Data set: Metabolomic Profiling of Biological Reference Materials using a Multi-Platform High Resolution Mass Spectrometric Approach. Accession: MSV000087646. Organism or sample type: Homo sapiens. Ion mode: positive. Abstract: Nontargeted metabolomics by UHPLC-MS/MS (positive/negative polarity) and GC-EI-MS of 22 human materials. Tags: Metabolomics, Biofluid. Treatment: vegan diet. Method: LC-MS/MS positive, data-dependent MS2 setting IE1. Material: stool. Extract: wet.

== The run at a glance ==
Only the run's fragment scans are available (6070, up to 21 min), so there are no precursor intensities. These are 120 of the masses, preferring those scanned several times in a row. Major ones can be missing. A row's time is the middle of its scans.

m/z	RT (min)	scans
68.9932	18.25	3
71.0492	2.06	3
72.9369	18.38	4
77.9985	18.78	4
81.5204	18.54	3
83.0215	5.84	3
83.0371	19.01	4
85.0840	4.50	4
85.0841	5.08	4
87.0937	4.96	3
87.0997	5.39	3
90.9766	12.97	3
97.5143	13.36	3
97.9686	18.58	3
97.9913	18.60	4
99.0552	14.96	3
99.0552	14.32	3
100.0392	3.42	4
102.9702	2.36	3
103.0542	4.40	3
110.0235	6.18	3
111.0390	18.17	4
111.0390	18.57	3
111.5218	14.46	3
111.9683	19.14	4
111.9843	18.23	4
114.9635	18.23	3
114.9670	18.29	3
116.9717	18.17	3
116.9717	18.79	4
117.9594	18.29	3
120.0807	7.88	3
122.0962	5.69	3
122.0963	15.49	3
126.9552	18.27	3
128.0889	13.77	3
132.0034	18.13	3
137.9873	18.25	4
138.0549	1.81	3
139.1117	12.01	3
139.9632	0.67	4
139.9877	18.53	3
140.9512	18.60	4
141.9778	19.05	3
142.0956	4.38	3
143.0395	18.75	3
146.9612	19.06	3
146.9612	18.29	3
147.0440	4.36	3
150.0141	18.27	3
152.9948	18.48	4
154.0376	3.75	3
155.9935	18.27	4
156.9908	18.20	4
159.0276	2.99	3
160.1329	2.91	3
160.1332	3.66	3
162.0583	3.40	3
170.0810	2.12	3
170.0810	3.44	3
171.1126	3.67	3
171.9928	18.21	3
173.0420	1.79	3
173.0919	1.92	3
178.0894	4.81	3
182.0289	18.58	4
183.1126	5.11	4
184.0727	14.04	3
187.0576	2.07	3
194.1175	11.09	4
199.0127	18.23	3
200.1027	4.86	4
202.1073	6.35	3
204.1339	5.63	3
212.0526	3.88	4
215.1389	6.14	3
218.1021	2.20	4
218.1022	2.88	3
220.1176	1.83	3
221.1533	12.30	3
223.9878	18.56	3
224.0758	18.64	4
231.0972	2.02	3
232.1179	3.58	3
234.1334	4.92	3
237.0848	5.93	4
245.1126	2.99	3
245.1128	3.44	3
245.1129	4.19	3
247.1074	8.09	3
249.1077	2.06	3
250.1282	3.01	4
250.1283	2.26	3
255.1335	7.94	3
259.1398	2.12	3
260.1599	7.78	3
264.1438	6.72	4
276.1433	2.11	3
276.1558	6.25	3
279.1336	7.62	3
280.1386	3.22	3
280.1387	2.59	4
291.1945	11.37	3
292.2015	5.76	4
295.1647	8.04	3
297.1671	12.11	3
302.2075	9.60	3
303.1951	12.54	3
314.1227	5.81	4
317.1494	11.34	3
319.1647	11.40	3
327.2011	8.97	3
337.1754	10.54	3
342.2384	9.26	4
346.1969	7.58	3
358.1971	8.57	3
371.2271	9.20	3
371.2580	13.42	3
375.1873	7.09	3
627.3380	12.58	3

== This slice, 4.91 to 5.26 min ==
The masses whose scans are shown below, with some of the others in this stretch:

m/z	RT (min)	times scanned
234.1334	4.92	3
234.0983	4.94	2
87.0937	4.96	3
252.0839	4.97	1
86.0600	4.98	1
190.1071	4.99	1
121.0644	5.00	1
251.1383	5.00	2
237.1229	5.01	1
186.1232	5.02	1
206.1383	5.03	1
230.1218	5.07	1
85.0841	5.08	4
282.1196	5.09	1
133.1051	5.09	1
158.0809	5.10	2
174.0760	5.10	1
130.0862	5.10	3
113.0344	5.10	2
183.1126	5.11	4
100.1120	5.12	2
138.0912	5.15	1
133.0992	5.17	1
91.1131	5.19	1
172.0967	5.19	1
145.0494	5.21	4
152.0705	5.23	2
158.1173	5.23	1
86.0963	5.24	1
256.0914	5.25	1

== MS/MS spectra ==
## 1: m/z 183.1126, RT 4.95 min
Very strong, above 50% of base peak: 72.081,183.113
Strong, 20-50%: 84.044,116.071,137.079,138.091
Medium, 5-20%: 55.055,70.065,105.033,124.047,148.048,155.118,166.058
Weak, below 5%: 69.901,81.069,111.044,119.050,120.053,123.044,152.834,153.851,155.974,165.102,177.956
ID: Ion formula C9H15N2O2+; adduct and structure open. Estimated probability 0.99.
Assigned peaks: m/z 183.113 precursor; m/z 165.102 C9H13N2O+ (loss of H2O); m/z 155.118 C8H15N2O+ (loss of CO); m/z 138.091 C8H12NO+ (loss of CH3NO); m/z 123.044 C7H7O2+ (loss of C2H8N2); m/z 119.050 C8H7O+; m/z 116.071 C5H10NO2+ (loss of C4H5N); m/z 111.044 C6H7O2+ (loss of C3H8N2); m/z 105.033 C7H5O+; m/z 84.044 C4H6NO+ (loss of C5H9NO); m/z 81.069 C6H9+; m/z 72.081 C4H10N+; m/z 70.065 C4H8N+; m/z 55.055 C4H7+

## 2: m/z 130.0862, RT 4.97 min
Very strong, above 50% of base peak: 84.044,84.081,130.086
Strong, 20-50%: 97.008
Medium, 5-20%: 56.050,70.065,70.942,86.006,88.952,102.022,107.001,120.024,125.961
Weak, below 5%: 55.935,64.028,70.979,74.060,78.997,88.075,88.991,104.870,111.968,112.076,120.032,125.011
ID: Ion formula C6H12NO2+; adduct and structure open. Estimated probability 1.00.
Assigned peaks: m/z 130.086 precursor; m/z 112.076 C6H10NO+ (loss of H2O); m/z 88.075 C4H10NO+ (loss of C2H2O); m/z 84.081 C5H10N+ (loss of CH2O2); m/z 84.044 C4H6NO+ (loss of C2H6O); m/z 70.065 C4H8N+ (loss of C2H4O2); m/z 56.050 C3H6N+ (loss of C3H6O2)

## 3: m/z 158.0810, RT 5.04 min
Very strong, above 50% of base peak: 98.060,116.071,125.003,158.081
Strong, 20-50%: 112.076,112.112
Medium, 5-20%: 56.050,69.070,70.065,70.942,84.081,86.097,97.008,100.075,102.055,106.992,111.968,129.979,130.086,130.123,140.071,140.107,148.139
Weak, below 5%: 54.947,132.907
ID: Ion formula C7H12NO3+; adduct and structure open. Estimated probability 1.00.
Assigned peaks: m/z 158.081 precursor; m/z 140.071 C7H10NO2+ (loss of H2O); m/z 130.086 C6H12NO2+ (loss of CO); m/z 116.071 C5H10NO2+ (loss of C2H2O); m/z 112.076 C6H10NO+ (loss of CH2O2); m/z 102.055 C4H8NO2+ (loss of C3H4O); m/z 100.075 C5H10NO+ (loss of C2H2O2); m/z 98.060 C5H8NO+ (loss of C2H4O2); m/z 86.097 C5H12N+ (loss of C2O3); m/z 84.081 C5H10N+ (loss of C2H2O3); m/z 70.065 C4H8N+ (loss of C3H4O3); m/z 69.070 C5H9+ (loss of C2H3NO3); m/z 56.050 C3H6N+
Chance of each structure for C7H11NO3 [M+H]+: 8% N-acetylproline, CC(=O)N1CCCC1C(=O)O; 5% 1-acetylpyrrolidine-3-carboxylic acid, CC(=O)N1CCC(C(=O)O)C1; 87% not listed

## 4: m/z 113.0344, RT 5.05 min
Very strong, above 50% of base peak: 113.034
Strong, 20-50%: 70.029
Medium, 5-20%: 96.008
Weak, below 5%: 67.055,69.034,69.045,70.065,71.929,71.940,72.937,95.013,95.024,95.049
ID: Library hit: Uracil; C4H4N2O2; [M+H]+; c1(=O)cc[nH]c(=O)[nH]1. No standard was run, so an isomer is possible.
Assigned peaks: m/z 113.034 precursor; m/z 96.008 C4H2NO2+ (loss of NH3); m/z 95.024 C4H3N2O+ (loss of H2O); m/z 70.029 C3H4NO+ (loss of HNCO); m/z 69.045 C3H5N2+ (loss of CO2)

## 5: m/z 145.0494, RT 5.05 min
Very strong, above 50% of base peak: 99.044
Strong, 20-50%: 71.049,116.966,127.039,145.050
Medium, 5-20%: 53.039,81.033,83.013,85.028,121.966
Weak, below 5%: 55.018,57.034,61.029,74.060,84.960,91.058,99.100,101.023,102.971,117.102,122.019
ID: Ion formula C6H9O4+; adduct and structure open. Estimated probability 1.00.
Assigned peaks: m/z 145.050 precursor; m/z 127.039 C6H7O3+ (loss of H2O); m/z 99.044 C5H7O2+ (loss of CH2O2); m/z 85.028 C4H5O2+ (loss of C2H4O2); m/z 83.013 C4H3O2+ (loss of C2H6O2); m/z 81.033 C5H5O+ (loss of CH2O2 + H2O); m/z 71.049 C4H7O+ (loss of C2H2O3); m/z 55.018 C3H3O+ (loss of C3H6O3); m/z 53.039 C4H5+ (loss of C2H4O4)

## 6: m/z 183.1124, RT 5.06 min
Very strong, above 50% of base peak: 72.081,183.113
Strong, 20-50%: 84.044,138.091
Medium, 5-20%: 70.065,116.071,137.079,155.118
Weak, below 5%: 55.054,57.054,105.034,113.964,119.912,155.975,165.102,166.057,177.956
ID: Ion formula C9H15N2O2+; adduct and structure open. Estimated probability 0.99. Likely class: Carboxylic acids and derivatives.
Assigned peaks: m/z 183.113 precursor; m/z 165.102 C9H13N2O+ (loss of H2O); m/z 155.118 C8H15N2O+ (loss of CO); m/z 138.091 C8H12NO+ (loss of CH3NO); m/z 116.071 C5H10NO2+ (loss of C4H5N); m/z 105.034 C7H5O+; m/z 84.044 C4H6NO+ (loss of C5H9NO); m/z 72.081 C4H10N+; m/z 70.065 C4H8N+; m/z 55.054 C4H7+

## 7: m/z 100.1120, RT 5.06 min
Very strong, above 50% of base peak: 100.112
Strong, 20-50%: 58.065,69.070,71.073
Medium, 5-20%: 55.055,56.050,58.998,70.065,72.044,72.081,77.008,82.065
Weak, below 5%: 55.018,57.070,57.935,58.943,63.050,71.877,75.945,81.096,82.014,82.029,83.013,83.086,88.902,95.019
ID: Likely formula C6H13N ([M+H]+, ion C6H14N+). Estimated probability 0.79.
Assigned peaks: m/z 100.112 precursor; m/z 83.086 C6H11+ (loss of NH3); m/z 72.081 C4H10N+ (loss of C2H4); m/z 70.065 C4H8N+ (loss of C2H6); m/z 69.070 C5H9+ (loss of CH5N); m/z 58.065 C3H8N+ (loss of C3H6); m/z 57.070 C4H9+ (loss of C2H5N); m/z 56.050 C3H6N+ (loss of C3H8); m/z 55.055 C4H7+ (loss of C2H7N)

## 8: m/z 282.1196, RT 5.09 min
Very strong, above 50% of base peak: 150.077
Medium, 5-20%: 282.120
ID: Ion formula C11H16N5O4+; adduct and structure open. Estimated probability 0.97.
Assigned peaks: m/z 282.120 precursor; m/z 150.077 C6H8N5+

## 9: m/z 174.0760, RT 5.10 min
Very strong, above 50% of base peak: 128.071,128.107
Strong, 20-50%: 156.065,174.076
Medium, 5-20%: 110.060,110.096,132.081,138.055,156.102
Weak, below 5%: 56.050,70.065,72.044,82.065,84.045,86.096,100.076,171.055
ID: Likely formula C7H11NO4 ([M+H]+, ion C7H12NO4+). Estimated probability 0.84.
Assigned peaks: m/z 174.076 precursor; m/z 156.065 C7H10NO3+ (loss of H2O); m/z 138.055 C7H8NO2+ (loss of 2 H2O); m/z 128.071 C6H10NO2+ (loss of CH2O2); m/z 110.060 C6H8NO+ (loss of CH2O2 + H2O)

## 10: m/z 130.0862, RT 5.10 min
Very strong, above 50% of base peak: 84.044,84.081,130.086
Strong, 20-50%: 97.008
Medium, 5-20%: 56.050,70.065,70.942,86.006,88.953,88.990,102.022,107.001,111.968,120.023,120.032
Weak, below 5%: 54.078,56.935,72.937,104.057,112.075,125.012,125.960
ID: Ion formula C6H12NO2+; adduct and structure open. Estimated probability 1.00.
Assigned peaks: m/z 130.086 precursor; m/z 112.075 C6H10NO+ (loss of H2O); m/z 84.081 C5H10N+ (loss of CH2O2); m/z 84.044 C4H6NO+ (loss of C2H6O); m/z 70.065 C4H8N+ (loss of C2H4O2); m/z 56.050 C3H6N+ (loss of C3H6O2)

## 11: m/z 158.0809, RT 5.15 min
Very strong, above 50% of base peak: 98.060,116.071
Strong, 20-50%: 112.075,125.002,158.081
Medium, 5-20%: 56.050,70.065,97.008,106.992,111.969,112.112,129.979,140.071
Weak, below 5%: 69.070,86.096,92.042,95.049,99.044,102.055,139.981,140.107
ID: Ion formula C7H12NO3+; adduct and structure open. Estimated probability 1.00.
Assigned peaks: m/z 158.081 precursor; m/z 140.071 C7H10NO2+ (loss of H2O); m/z 116.071 C5H10NO2+ (loss of C2H2O); m/z 112.075 C6H10NO+ (loss of CH2O2); m/z 102.055 C4H8NO2+ (loss of C3H4O); m/z 99.044 C5H7O2+ (loss of C2H5NO); m/z 98.060 C5H8NO+ (loss of C2H4O2); m/z 70.065 C4H8N+ (loss of C3H4O3); m/z 56.050 C3H6N+
Chance of each structure for C7H11NO3 [M+H]+: 16% N-acetylproline, CC(=O)N1CCCC1C(=O)O; 5% 1-acetylpyrrolidine-3-carboxylic acid, CC(=O)N1CCC(C(=O)O)C1; 79% not listed

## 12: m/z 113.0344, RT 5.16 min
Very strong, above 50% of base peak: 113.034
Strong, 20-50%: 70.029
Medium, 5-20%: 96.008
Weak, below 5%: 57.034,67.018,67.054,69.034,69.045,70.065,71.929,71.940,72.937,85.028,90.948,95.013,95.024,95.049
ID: Putatively Uracil (C4H4N2O2, [M+H]+): O=c1cc[nH]c(=O)[nH]1. (Organoheterocyclic compounds / Diazines).
Assigned peaks: m/z 113.034 precursor; m/z 96.008 C4H2NO2+ (loss of NH3); m/z 95.024 C4H3N2O+ (loss of H2O); m/z 70.029 C3H4NO+ (loss of HNCO); m/z 69.045 C3H5N2+ (loss of CO2)

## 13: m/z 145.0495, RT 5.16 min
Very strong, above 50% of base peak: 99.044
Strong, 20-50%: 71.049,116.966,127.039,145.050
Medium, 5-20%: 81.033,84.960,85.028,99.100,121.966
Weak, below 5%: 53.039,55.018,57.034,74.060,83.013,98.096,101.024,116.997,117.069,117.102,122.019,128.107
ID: Ion formula C6H9O4+; adduct and structure open. Possibly formed in the source. Estimated probability 1.00.
Assigned peaks: m/z 145.050 precursor; m/z 127.039 C6H7O3+ (loss of H2O); m/z 99.044 C5H7O2+ (loss of CH2O2); m/z 85.028 C4H5O2+ (loss of C2H4O2); m/z 81.033 C5H5O+ (loss of CH2O2 + H2O); m/z 71.049 C4H7O+ (loss of C2H2O3); m/z 57.034 C3H5O+ (loss of C3H4O3); m/z 53.039 C4H5+ (loss of C2H4O4)

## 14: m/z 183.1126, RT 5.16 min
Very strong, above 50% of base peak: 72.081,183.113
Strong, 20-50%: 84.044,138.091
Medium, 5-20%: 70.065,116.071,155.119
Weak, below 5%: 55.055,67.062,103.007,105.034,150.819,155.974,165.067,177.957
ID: Ion formula C9H15N2O2+; adduct and structure open. Estimated probability 0.99. Likely class: Carboxylic acids and derivatives.
Assigned peaks: m/z 183.113 precursor; m/z 155.119 C8H15N2O+ (loss of CO); m/z 138.091 C8H12NO+ (loss of CH3NO); m/z 116.071 C5H10NO2+ (loss of C4H5N); m/z 105.034 C7H5O+; m/z 84.044 C4H6NO+ (loss of C5H9NO); m/z 72.081 C4H10N+; m/z 70.065 C4H8N+; m/z 55.055 C4H7+

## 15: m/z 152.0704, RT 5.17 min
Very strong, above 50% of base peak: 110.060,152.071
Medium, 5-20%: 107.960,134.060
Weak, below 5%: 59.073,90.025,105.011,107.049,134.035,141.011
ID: Ion formula C8H10NO2+; adduct and structure open. Estimated probability 1.00.
Assigned peaks: m/z 152.071 precursor; m/z 134.060 C8H8NO+ (loss of H2O); m/z 110.060 C6H8NO+ (loss of C2H2O); m/z 107.049 C7H7O+ (loss of CH3NO)

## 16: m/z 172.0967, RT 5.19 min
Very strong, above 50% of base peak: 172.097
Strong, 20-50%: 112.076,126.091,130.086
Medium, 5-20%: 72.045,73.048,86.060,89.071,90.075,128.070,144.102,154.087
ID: Likely formula C8H13NO3 ([M+H]+, ion C8H14NO3+). Estimated probability 0.74.
Assigned peaks: m/z 172.097 precursor; m/z 154.087 C8H12NO2+ (loss of H2O); m/z 144.102 C7H14NO2+ (loss of CO); m/z 130.086 C6H12NO2+ (loss of C2H2O); m/z 128.070 C6H10NO2+ (loss of C2H4O); m/z 126.091 C7H12NO+ (loss of CH2O2); m/z 112.076 C6H10NO+ (loss of C2H4O2); m/z 86.060 C4H8NO+ (loss of C4H6O2); m/z 72.045 C3H6NO+
Chance of each structure for C8H13NO3 [M+H]+: 31% 1-[(2S,4R)-1-acetyl-4-hydroxypyrrolidin-2-yl]ethanone, CC(=O)C1CC(O)CN1C(C)=O; 69% not listed

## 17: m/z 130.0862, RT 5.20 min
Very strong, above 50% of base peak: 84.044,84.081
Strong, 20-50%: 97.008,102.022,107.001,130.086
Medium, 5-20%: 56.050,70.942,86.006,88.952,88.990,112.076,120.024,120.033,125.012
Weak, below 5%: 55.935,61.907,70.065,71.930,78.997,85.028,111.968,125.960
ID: Ion formula C6H12NO2+; adduct and structure open. Estimated probability 1.00. Likely class: Carboxylic acids and derivatives.
Assigned peaks: m/z 130.086 precursor; m/z 112.076 C6H10NO+ (loss of H2O); m/z 85.028 C4H5O2+ (loss of C2H7N); m/z 84.081 C5H10N+ (loss of CH2O2); m/z 84.044 C4H6NO+ (loss of C2H6O); m/z 56.050 C3H6N+ (loss of C3H6O2)

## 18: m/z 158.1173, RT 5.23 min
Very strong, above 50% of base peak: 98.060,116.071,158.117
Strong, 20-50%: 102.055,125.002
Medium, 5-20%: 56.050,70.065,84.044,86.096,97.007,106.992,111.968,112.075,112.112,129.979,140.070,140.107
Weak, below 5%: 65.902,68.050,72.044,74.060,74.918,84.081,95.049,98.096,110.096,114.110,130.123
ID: Ion formula C8H16NO2+; adduct and structure open. Estimated probability 0.93.
Assigned peaks: m/z 158.117 precursor; m/z 140.107 C8H14NO+ (loss of H2O); m/z 130.123 C7H16NO+ (loss of CO); m/z 116.071 C5H10NO2+ (loss of C3H6); m/z 112.112 C7H14N+ (loss of CH2O2); m/z 112.075 C6H10NO+ (loss of C2H6O); m/z 110.096 C7H12N+ (loss of CH4O2); m/z 102.055 C4H8NO2+ (loss of C4H8); m/z 98.096 C6H12N+ (loss of C2H4O2); m/z 98.060 C5H8NO+ (loss of C3H8O); m/z 86.096 C5H12N+ (loss of C3H4O2); m/z 84.081 C5H10N+ (loss of C3H6O2); m/z 84.044 C4H6NO+ (loss of C4H10O); m/z 74.060 C3H8NO+ (loss of C5H8O); m/z 72.044 C3H6NO+ (loss of C5H10O); m/z 70.065 C4H8N+ (loss of C4H8O2); m/z 56.050 C3H6N+

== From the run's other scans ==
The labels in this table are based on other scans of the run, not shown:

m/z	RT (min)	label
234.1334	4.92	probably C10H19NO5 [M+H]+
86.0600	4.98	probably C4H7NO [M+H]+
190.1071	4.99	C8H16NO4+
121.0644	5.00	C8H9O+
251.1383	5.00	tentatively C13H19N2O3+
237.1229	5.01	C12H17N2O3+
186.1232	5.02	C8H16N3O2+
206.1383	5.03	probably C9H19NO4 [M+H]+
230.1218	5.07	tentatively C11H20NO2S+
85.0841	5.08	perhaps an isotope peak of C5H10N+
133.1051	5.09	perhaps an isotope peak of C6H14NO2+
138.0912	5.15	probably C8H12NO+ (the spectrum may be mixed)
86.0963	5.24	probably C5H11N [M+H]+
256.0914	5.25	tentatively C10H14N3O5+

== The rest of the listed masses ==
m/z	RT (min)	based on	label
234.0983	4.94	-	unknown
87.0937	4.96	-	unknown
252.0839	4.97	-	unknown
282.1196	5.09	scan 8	C11H16N5O4+
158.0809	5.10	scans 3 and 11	C7H12NO3+
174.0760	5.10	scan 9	probably C7H11NO4 [M+H]+
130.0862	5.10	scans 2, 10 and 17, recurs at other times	C6H12NO2+ (perhaps background, or a peak's tail)
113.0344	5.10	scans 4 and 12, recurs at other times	putatively Uracil, C4H4N2O2 [M+H]+ (perhaps background, or a peak's tail)
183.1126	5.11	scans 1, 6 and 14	C9H15N2O2+
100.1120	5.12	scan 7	probably C6H13N [M+H]+
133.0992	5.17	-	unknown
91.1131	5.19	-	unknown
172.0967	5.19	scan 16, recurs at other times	probably C8H13NO3 [M+H]+ (perhaps background, or a peak's tail)
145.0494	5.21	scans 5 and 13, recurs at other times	C6H9O4+ (perhaps background, or a peak's tail)
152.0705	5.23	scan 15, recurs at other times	C8H10NO2+ (perhaps background, or a peak's tail)
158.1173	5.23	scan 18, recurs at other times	C8H16NO2+ (perhaps background, or a peak's tail)